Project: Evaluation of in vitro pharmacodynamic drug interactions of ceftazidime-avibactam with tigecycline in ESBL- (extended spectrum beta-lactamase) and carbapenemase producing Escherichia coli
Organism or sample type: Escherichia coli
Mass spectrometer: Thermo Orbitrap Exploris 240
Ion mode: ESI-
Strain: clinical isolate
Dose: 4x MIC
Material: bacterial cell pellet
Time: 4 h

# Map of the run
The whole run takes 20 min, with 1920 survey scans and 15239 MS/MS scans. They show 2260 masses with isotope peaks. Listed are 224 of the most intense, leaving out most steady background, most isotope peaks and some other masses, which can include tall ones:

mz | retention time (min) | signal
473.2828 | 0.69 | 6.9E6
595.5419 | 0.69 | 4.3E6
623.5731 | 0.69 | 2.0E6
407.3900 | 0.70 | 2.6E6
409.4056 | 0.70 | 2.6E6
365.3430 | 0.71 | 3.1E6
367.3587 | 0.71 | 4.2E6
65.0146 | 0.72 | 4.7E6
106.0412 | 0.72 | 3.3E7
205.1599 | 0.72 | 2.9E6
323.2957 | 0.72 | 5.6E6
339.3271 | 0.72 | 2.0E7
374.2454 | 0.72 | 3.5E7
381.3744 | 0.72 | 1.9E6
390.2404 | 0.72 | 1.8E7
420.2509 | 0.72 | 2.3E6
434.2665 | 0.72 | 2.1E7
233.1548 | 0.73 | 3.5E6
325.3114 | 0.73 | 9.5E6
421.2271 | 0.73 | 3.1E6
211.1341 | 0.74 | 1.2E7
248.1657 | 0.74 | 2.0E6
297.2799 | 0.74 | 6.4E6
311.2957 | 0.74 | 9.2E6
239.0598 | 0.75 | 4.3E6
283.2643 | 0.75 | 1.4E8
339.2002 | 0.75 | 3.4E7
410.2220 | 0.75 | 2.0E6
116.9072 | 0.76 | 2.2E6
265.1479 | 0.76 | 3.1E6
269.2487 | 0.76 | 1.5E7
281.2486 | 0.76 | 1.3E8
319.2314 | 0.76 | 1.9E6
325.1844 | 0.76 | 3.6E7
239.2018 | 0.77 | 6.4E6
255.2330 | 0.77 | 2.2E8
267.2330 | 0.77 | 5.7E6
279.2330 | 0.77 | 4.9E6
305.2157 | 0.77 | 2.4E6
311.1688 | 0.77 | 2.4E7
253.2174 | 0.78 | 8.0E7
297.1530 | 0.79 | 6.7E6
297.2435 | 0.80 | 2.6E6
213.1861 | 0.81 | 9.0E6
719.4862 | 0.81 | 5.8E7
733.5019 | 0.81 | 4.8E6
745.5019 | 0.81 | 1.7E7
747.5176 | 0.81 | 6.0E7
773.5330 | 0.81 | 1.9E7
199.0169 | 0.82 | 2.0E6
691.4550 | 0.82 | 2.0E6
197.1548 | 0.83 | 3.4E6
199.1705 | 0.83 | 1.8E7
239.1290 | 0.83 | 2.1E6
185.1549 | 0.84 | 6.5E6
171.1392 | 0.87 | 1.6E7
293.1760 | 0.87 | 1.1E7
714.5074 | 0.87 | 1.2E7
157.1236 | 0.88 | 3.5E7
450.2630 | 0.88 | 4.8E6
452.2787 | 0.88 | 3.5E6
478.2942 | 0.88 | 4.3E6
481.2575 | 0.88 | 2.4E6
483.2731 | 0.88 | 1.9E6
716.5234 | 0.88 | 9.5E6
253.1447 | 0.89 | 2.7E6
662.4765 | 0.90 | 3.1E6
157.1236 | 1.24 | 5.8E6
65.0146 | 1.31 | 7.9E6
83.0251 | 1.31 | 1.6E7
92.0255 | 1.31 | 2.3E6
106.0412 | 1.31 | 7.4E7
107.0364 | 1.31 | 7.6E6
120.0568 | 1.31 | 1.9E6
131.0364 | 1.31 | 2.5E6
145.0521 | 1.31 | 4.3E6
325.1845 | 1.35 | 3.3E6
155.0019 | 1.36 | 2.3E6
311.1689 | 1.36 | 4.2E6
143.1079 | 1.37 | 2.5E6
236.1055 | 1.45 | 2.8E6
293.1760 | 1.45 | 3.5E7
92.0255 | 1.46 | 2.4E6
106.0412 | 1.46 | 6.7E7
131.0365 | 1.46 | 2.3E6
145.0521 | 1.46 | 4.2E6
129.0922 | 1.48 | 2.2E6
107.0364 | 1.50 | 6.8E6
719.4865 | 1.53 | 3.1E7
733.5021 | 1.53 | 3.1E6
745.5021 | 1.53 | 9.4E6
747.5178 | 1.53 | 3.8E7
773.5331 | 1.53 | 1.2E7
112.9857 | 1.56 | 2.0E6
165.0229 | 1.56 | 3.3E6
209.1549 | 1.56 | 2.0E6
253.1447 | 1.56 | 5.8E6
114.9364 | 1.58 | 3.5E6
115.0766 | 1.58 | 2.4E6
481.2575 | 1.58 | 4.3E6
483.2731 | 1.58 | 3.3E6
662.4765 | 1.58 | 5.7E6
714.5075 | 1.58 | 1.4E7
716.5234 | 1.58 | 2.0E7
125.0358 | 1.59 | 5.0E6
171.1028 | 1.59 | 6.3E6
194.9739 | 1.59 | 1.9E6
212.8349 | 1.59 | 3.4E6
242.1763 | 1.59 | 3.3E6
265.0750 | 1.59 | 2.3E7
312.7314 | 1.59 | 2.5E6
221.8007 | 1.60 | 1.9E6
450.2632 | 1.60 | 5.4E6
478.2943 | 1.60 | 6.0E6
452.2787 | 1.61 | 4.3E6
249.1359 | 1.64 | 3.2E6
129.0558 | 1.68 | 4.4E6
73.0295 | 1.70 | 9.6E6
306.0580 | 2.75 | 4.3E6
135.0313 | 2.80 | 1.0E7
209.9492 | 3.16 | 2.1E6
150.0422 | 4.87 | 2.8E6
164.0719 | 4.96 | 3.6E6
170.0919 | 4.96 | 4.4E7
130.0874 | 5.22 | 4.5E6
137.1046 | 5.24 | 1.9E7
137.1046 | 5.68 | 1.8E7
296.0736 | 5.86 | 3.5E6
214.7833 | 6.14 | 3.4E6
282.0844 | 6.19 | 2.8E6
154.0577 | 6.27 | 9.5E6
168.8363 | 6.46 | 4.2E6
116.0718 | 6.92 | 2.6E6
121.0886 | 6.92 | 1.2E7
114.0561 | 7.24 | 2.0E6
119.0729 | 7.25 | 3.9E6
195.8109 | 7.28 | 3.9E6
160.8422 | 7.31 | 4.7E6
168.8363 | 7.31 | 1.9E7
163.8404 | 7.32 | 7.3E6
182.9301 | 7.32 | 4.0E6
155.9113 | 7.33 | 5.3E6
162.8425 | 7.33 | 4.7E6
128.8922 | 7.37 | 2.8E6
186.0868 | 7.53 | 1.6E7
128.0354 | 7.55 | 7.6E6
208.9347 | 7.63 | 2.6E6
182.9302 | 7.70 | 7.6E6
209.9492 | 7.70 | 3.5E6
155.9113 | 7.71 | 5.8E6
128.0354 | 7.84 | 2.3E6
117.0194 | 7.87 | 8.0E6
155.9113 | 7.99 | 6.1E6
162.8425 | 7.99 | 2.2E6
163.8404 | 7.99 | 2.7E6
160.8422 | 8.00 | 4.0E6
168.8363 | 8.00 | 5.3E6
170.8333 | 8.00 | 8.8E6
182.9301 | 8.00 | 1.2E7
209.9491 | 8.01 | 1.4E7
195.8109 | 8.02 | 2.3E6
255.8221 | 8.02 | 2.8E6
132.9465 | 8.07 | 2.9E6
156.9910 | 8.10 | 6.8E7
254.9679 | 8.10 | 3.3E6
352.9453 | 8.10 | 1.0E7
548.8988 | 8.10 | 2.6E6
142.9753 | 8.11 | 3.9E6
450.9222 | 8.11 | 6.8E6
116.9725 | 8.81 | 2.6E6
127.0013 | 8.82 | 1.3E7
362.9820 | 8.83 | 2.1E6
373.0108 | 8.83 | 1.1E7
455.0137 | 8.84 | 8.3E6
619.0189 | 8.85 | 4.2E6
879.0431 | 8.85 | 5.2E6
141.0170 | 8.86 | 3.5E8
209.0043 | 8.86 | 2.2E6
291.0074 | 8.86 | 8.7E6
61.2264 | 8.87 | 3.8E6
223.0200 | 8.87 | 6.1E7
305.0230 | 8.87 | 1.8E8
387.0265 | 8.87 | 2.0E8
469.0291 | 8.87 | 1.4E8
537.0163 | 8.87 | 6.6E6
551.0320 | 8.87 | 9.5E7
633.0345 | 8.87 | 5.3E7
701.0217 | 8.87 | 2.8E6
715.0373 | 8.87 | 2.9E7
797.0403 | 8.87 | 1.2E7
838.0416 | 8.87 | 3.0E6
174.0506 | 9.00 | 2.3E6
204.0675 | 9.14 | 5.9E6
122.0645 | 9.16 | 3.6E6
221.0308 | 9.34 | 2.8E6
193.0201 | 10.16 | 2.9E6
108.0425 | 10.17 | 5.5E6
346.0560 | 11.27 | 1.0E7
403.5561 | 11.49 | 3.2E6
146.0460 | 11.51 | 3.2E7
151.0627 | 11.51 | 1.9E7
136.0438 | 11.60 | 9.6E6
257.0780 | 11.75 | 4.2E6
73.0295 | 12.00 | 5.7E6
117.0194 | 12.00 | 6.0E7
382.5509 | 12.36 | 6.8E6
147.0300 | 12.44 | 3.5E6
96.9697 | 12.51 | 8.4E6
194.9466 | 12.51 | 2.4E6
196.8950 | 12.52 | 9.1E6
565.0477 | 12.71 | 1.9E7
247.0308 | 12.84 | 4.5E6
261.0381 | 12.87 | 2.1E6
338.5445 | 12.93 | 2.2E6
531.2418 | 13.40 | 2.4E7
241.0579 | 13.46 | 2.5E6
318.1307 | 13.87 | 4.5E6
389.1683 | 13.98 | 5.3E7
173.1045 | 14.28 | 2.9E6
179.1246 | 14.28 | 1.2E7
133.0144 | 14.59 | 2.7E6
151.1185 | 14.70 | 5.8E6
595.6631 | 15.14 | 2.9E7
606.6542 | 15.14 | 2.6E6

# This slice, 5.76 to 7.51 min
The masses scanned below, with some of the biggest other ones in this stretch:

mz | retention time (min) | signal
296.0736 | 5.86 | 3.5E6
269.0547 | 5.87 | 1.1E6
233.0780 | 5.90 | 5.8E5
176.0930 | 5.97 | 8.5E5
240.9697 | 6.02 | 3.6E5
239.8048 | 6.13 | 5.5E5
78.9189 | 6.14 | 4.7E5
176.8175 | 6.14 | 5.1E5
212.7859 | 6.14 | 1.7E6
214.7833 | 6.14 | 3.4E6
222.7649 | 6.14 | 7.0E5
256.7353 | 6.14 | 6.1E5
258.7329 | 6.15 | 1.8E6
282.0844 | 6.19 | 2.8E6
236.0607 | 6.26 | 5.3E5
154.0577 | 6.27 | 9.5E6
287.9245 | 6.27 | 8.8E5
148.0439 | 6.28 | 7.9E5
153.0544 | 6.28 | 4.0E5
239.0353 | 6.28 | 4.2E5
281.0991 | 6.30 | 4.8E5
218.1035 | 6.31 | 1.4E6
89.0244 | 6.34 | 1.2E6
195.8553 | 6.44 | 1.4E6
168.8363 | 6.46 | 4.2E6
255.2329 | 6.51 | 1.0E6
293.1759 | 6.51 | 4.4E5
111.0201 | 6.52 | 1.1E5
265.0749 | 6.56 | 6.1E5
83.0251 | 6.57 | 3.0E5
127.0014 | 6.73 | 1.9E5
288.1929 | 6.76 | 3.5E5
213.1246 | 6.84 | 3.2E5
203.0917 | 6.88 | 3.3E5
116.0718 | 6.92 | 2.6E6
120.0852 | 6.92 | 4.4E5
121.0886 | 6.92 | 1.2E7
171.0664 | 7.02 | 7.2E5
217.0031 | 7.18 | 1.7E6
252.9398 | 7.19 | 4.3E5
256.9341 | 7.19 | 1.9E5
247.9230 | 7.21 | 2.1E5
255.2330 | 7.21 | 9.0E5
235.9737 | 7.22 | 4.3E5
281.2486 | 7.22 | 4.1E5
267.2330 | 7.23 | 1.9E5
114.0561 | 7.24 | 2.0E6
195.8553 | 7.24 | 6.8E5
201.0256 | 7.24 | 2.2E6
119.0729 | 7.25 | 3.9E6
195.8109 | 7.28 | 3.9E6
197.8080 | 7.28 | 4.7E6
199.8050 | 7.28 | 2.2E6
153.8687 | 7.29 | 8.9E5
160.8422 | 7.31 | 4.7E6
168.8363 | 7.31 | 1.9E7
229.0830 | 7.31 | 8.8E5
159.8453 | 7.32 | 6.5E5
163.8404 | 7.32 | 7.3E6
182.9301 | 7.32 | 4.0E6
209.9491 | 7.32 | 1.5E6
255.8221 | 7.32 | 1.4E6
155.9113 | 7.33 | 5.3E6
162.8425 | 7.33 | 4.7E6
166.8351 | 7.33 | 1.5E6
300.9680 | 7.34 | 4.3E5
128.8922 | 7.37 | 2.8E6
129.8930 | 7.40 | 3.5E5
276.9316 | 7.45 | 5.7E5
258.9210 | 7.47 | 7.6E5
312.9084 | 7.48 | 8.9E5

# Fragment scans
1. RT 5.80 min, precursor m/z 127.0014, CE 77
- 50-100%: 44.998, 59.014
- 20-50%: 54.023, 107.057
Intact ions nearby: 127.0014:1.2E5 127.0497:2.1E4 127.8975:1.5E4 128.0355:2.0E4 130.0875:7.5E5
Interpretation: Likely salt cluster ion: C3H4O4Na-. A better scan would help confirm this.

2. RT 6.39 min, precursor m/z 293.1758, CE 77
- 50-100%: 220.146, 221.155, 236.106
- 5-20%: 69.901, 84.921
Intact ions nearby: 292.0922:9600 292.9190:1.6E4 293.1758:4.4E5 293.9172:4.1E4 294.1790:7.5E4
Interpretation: Composition C17H25O4-; not identified further.
Annotated peaks:
- 236.106 C13H16O4-•
- 221.155 C14H21O2- loss of C3H4O2
- 220.146 C14H20O2-•

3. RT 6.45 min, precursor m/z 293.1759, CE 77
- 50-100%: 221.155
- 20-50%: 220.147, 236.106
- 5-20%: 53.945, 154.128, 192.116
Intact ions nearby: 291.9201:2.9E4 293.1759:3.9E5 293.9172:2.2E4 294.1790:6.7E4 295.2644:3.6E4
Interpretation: C17H25O4- fits the precursor's mass; [M+CH3COO]- of C15H22O2. Structure not assigned.
Annotated peaks:
- 236.106 C13H16O4-•
- 221.155 C14H21O2- loss of C3H4O2
- 220.147 C14H20O2-•
- 192.116 C12H16O2-•

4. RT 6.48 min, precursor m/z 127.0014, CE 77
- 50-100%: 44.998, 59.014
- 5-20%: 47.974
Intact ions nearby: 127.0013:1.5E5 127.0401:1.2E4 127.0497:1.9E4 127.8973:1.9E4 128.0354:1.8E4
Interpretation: Likely salt cluster ion: C3H4O4Na-. A better scan would help confirm this.

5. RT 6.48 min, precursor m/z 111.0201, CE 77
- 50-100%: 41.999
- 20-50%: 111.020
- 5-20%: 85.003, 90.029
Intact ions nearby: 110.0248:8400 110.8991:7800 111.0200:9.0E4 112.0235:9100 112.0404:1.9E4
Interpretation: Composition C4H3N2O2-; not identified further.
Annotated peaks:
- 111.020 precursor
- 41.999 CNO- loss of C3H3NO

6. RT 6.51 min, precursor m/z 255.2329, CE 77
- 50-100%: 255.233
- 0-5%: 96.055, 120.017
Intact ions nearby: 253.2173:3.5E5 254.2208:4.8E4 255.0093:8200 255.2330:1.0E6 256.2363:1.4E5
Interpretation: Composition C16H31O2-; not identified further. A better scan would help confirm this.

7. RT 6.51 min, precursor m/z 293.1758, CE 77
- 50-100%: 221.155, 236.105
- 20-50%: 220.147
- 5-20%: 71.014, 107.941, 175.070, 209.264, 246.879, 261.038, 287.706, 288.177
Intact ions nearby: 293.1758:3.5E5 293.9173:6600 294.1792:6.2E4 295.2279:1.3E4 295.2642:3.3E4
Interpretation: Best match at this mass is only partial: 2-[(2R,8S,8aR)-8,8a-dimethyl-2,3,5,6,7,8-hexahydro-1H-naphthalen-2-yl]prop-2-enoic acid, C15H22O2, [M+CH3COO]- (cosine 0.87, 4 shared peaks). Candidate ion formulas, none certain: C17H25O4- 0.91. Under C17H25O4-: fragment formulas: 221.155 C14H21O2-, 71.014 C3H3O2-.

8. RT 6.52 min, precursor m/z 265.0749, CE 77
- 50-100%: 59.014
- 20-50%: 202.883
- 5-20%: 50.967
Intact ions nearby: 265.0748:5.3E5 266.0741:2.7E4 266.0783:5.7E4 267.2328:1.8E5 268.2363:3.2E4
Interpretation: Likely formula C10H18O6S ([M-H]-, ion C10H17O6S-). A better scan would help confirm this.
Annotated peaks:
- 59.014 C2H3O2-

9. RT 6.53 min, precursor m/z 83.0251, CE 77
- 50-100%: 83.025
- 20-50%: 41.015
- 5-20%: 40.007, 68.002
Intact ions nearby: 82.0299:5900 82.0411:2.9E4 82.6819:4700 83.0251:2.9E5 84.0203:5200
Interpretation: Likely formula C3H4N2O ([M-H]-, ion C3H3N2O-).
Annotated peaks:
- 83.025 precursor
- 68.002 C2N2O-•
Structure candidates for C3H4N2O [M-H]-, most likely first:
- N-cyanoacetamide, CC(=O)NC#N (43%)
- none of these (57%)

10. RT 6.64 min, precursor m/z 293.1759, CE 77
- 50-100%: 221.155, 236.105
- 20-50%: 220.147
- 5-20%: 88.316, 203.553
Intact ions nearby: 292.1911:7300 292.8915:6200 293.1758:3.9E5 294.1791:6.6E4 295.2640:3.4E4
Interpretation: Likely formula C17H26O4 ([M-H]-, ion C17H25O4-).
Annotated peaks:
- 236.105 C13H16O4-•
- 221.155 C14H21O2- loss of C3H4O2
- 220.147 C14H20O2-•
Structure candidates for C17H26O4 [M-H]-, most likely first:
- CC(C)(C)C1=CC(O)(CCC(=O)O)C=C(C(C)(C)C)C1=O (36%)
- CCOC(=O)C1=CC(O)(C(C)(C)C)C(=O)C(C(C)(C)C)=C1 (4%)
- (3,5-ditert-butyl-4-hydroxyphenyl) 3-hydroxypropanoate, CC(C)(C)c1cc(OC(=O)CCO)cc(C(C)(C)C)c1O (4%)
- none of these (56%)

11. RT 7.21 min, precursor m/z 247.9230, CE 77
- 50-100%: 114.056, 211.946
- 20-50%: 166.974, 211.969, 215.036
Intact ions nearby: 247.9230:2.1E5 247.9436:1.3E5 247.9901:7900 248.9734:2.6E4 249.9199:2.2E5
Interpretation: Reads as inorganic or metal-containing ion. A better scan would help confirm this.

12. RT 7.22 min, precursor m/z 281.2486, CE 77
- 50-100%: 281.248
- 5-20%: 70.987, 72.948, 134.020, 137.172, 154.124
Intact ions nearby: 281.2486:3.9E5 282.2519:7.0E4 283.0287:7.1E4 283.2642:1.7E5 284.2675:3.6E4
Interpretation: Composition C18H33O2-; not identified further.

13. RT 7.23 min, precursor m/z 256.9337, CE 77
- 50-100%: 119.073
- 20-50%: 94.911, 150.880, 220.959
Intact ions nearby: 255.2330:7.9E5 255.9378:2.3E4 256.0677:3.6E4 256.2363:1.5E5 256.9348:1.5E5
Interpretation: Reads as inorganic or metal-containing ion.

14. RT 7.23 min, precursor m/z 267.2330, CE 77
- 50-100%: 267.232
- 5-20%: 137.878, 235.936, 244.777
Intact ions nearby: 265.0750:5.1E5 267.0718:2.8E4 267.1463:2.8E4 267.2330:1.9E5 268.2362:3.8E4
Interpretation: Tentative composition C17H31O2-.

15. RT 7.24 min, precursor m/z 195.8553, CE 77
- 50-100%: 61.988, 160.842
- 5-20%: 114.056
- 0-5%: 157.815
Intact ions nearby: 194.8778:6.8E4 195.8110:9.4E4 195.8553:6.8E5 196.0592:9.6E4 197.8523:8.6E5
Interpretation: Reads as inorganic or metal-containing ion.

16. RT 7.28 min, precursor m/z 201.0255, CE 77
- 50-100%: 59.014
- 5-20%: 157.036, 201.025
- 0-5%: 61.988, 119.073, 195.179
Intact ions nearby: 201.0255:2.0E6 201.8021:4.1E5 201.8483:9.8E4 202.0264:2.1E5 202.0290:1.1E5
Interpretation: Candidate ion formulas, none certain: C5H13O4S2- 0.16.

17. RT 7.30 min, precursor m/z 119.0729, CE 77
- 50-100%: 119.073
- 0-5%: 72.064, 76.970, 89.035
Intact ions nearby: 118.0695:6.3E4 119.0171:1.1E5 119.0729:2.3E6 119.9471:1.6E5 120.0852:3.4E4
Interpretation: Reads as inorganic or metal-containing ion. A better scan would help confirm this.

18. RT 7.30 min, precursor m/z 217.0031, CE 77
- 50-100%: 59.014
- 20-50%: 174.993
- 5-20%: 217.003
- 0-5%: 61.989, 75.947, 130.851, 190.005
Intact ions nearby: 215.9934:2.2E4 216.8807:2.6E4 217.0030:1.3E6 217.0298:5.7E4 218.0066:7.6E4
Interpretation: Candidate ion formulas, none certain: C4H11O6P2- 0.20; C5H5N4O4S- 0.11. Mass differences fit C2H2O to 174.993.

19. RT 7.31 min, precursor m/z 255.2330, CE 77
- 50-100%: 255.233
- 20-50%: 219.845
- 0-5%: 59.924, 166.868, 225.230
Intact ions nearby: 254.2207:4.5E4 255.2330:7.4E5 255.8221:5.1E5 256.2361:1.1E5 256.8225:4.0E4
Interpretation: Composition C16H31O2-; not identified further.

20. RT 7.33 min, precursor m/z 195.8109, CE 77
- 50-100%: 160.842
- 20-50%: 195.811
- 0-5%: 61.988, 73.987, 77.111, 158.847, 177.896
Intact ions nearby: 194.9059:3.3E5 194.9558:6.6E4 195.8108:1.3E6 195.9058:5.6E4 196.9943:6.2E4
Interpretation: Reads as inorganic or metal-containing ion. A better scan would help confirm this.

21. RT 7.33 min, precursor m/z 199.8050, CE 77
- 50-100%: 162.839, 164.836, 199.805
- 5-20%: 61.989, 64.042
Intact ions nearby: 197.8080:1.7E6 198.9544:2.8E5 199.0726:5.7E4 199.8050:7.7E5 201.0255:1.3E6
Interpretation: Reads as inorganic or metal-containing ion. A better scan would help confirm this.

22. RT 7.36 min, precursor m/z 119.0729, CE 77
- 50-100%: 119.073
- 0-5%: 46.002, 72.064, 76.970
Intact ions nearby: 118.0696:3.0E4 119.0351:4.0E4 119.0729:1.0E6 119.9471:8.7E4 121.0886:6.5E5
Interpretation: Reads as inorganic or metal-containing ion. A better scan would help confirm this.

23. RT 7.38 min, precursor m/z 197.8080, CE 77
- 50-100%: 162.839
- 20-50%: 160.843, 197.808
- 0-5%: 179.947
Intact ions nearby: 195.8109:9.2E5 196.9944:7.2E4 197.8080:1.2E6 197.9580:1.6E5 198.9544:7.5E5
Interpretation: Reads as inorganic or metal-containing ion. A better scan would help confirm this.

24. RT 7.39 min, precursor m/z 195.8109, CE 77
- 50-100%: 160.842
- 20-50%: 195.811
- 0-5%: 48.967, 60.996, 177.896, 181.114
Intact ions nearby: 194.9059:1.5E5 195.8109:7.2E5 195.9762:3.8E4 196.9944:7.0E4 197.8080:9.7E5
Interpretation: Reads as inorganic or metal-containing ion.

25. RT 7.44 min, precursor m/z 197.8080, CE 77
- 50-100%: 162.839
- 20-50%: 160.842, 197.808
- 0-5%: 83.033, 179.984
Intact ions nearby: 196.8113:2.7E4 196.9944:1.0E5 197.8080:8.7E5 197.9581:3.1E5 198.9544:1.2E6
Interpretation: Reads as inorganic or metal-containing ion.

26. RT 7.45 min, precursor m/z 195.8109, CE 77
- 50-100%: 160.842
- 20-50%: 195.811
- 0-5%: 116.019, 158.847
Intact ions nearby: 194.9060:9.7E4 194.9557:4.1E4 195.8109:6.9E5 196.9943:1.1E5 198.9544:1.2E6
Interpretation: Reads as inorganic or metal-containing ion. A better scan would help confirm this.

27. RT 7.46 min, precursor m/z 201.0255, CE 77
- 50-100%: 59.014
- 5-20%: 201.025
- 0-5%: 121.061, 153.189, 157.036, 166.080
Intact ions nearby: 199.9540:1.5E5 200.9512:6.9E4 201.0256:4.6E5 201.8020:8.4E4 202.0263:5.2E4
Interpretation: Candidate ion formulas, none certain: C5H13O4S2- 0.08.

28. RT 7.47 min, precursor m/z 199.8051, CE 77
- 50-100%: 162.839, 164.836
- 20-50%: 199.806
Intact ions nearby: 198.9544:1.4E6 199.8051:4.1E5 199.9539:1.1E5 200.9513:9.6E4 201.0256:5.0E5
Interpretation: Reads as inorganic or metal-containing ion. A better scan would help confirm this.

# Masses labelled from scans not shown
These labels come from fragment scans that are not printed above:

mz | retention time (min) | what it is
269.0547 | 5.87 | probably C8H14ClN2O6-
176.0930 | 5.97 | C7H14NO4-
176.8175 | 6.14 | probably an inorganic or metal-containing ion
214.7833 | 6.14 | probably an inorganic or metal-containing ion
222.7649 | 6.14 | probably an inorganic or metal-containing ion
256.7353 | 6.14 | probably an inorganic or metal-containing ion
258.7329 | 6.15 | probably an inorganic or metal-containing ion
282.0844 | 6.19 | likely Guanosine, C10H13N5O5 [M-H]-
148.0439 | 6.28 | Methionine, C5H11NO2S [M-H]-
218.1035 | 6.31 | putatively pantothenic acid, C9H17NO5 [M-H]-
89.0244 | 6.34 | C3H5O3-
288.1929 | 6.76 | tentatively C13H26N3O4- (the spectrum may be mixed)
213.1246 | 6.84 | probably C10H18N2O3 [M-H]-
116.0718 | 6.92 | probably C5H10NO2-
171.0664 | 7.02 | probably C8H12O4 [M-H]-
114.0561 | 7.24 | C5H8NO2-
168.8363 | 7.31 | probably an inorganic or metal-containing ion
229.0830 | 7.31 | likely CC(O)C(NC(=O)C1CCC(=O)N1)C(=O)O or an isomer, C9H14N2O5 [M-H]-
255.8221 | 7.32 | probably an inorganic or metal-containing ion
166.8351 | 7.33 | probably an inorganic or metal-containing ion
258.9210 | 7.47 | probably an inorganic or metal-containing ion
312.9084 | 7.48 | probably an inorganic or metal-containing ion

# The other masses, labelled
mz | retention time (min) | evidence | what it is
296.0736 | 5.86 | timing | probably [M+NO3]- of the molecule that gives 269.0547 (C8H14N2O6)
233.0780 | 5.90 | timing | probably [M-H]- of the molecule that gives 269.0547 (C8H14N2O6)
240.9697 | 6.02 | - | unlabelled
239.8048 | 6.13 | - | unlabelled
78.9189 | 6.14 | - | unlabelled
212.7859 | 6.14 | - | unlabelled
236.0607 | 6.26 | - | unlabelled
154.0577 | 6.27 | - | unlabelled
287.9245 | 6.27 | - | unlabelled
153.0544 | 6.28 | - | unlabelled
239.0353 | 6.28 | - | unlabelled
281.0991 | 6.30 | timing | probably [M+NO3]- of the molecule that gives 218.1035 (putatively pantothenic acid)
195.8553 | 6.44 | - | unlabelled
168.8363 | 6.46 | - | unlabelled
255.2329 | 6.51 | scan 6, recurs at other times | probably C16H31O2- (perhaps background, or a peak's tail)
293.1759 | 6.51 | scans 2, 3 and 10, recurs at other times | probably C15H22O2 [M+CH3COO]- (perhaps background, or a peak's tail)
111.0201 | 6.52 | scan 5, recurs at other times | C4H3N2O2- (perhaps background, or a peak's tail)
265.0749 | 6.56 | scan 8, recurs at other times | probably C10H18O6S [M-H]- (perhaps background, or a peak's tail)
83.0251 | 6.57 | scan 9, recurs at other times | probably C3H4N2O [M-H]- (perhaps background, or a peak's tail)
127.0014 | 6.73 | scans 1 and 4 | probably a salt cluster ion
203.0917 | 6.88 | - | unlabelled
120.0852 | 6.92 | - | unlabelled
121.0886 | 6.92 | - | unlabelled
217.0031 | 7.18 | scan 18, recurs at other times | unlabelled (perhaps background, or a peak's tail)
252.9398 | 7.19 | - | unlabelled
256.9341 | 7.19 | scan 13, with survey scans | probably an isotope peak of 254.9367
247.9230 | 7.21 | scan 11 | probably an inorganic or metal-containing ion
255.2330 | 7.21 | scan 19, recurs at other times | probably C16H31O2- (perhaps background, or a peak's tail)
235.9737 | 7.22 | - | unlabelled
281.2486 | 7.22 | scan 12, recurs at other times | probably C18H33O2- (perhaps background, or a peak's tail)
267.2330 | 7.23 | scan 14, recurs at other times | tentatively C17H31O2- (perhaps background, or a peak's tail)
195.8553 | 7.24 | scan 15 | probably an inorganic or metal-containing ion
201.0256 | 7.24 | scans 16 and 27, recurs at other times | unlabelled (perhaps background, or a peak's tail)
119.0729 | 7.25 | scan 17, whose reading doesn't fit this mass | unlabelled
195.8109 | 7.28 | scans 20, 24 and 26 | probably an inorganic or metal-containing ion
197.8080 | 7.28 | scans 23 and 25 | probably an inorganic or metal-containing ion
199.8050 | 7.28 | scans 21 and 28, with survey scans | probably an isotope peak of 197.8080
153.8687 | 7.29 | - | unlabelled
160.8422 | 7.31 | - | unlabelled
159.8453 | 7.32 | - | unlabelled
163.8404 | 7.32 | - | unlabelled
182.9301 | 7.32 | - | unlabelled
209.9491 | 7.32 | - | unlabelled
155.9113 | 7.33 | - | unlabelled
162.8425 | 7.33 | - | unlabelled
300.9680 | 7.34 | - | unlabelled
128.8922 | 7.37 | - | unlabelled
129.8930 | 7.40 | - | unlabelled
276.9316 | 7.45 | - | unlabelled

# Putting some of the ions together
- At 5.87 min, 3 masses probably come from one molecule, C8H14N2O6: 269.0547 [M+Cl]-, 233.0780 [M-H]- and 296.0736 [M+NO3]-.
- At 6.31 min, 2 masses probably come from one molecule, putatively pantothenic acid (C9H17NO5): 218.1035 [M-H]- and 281.0991 [M+NO3]-.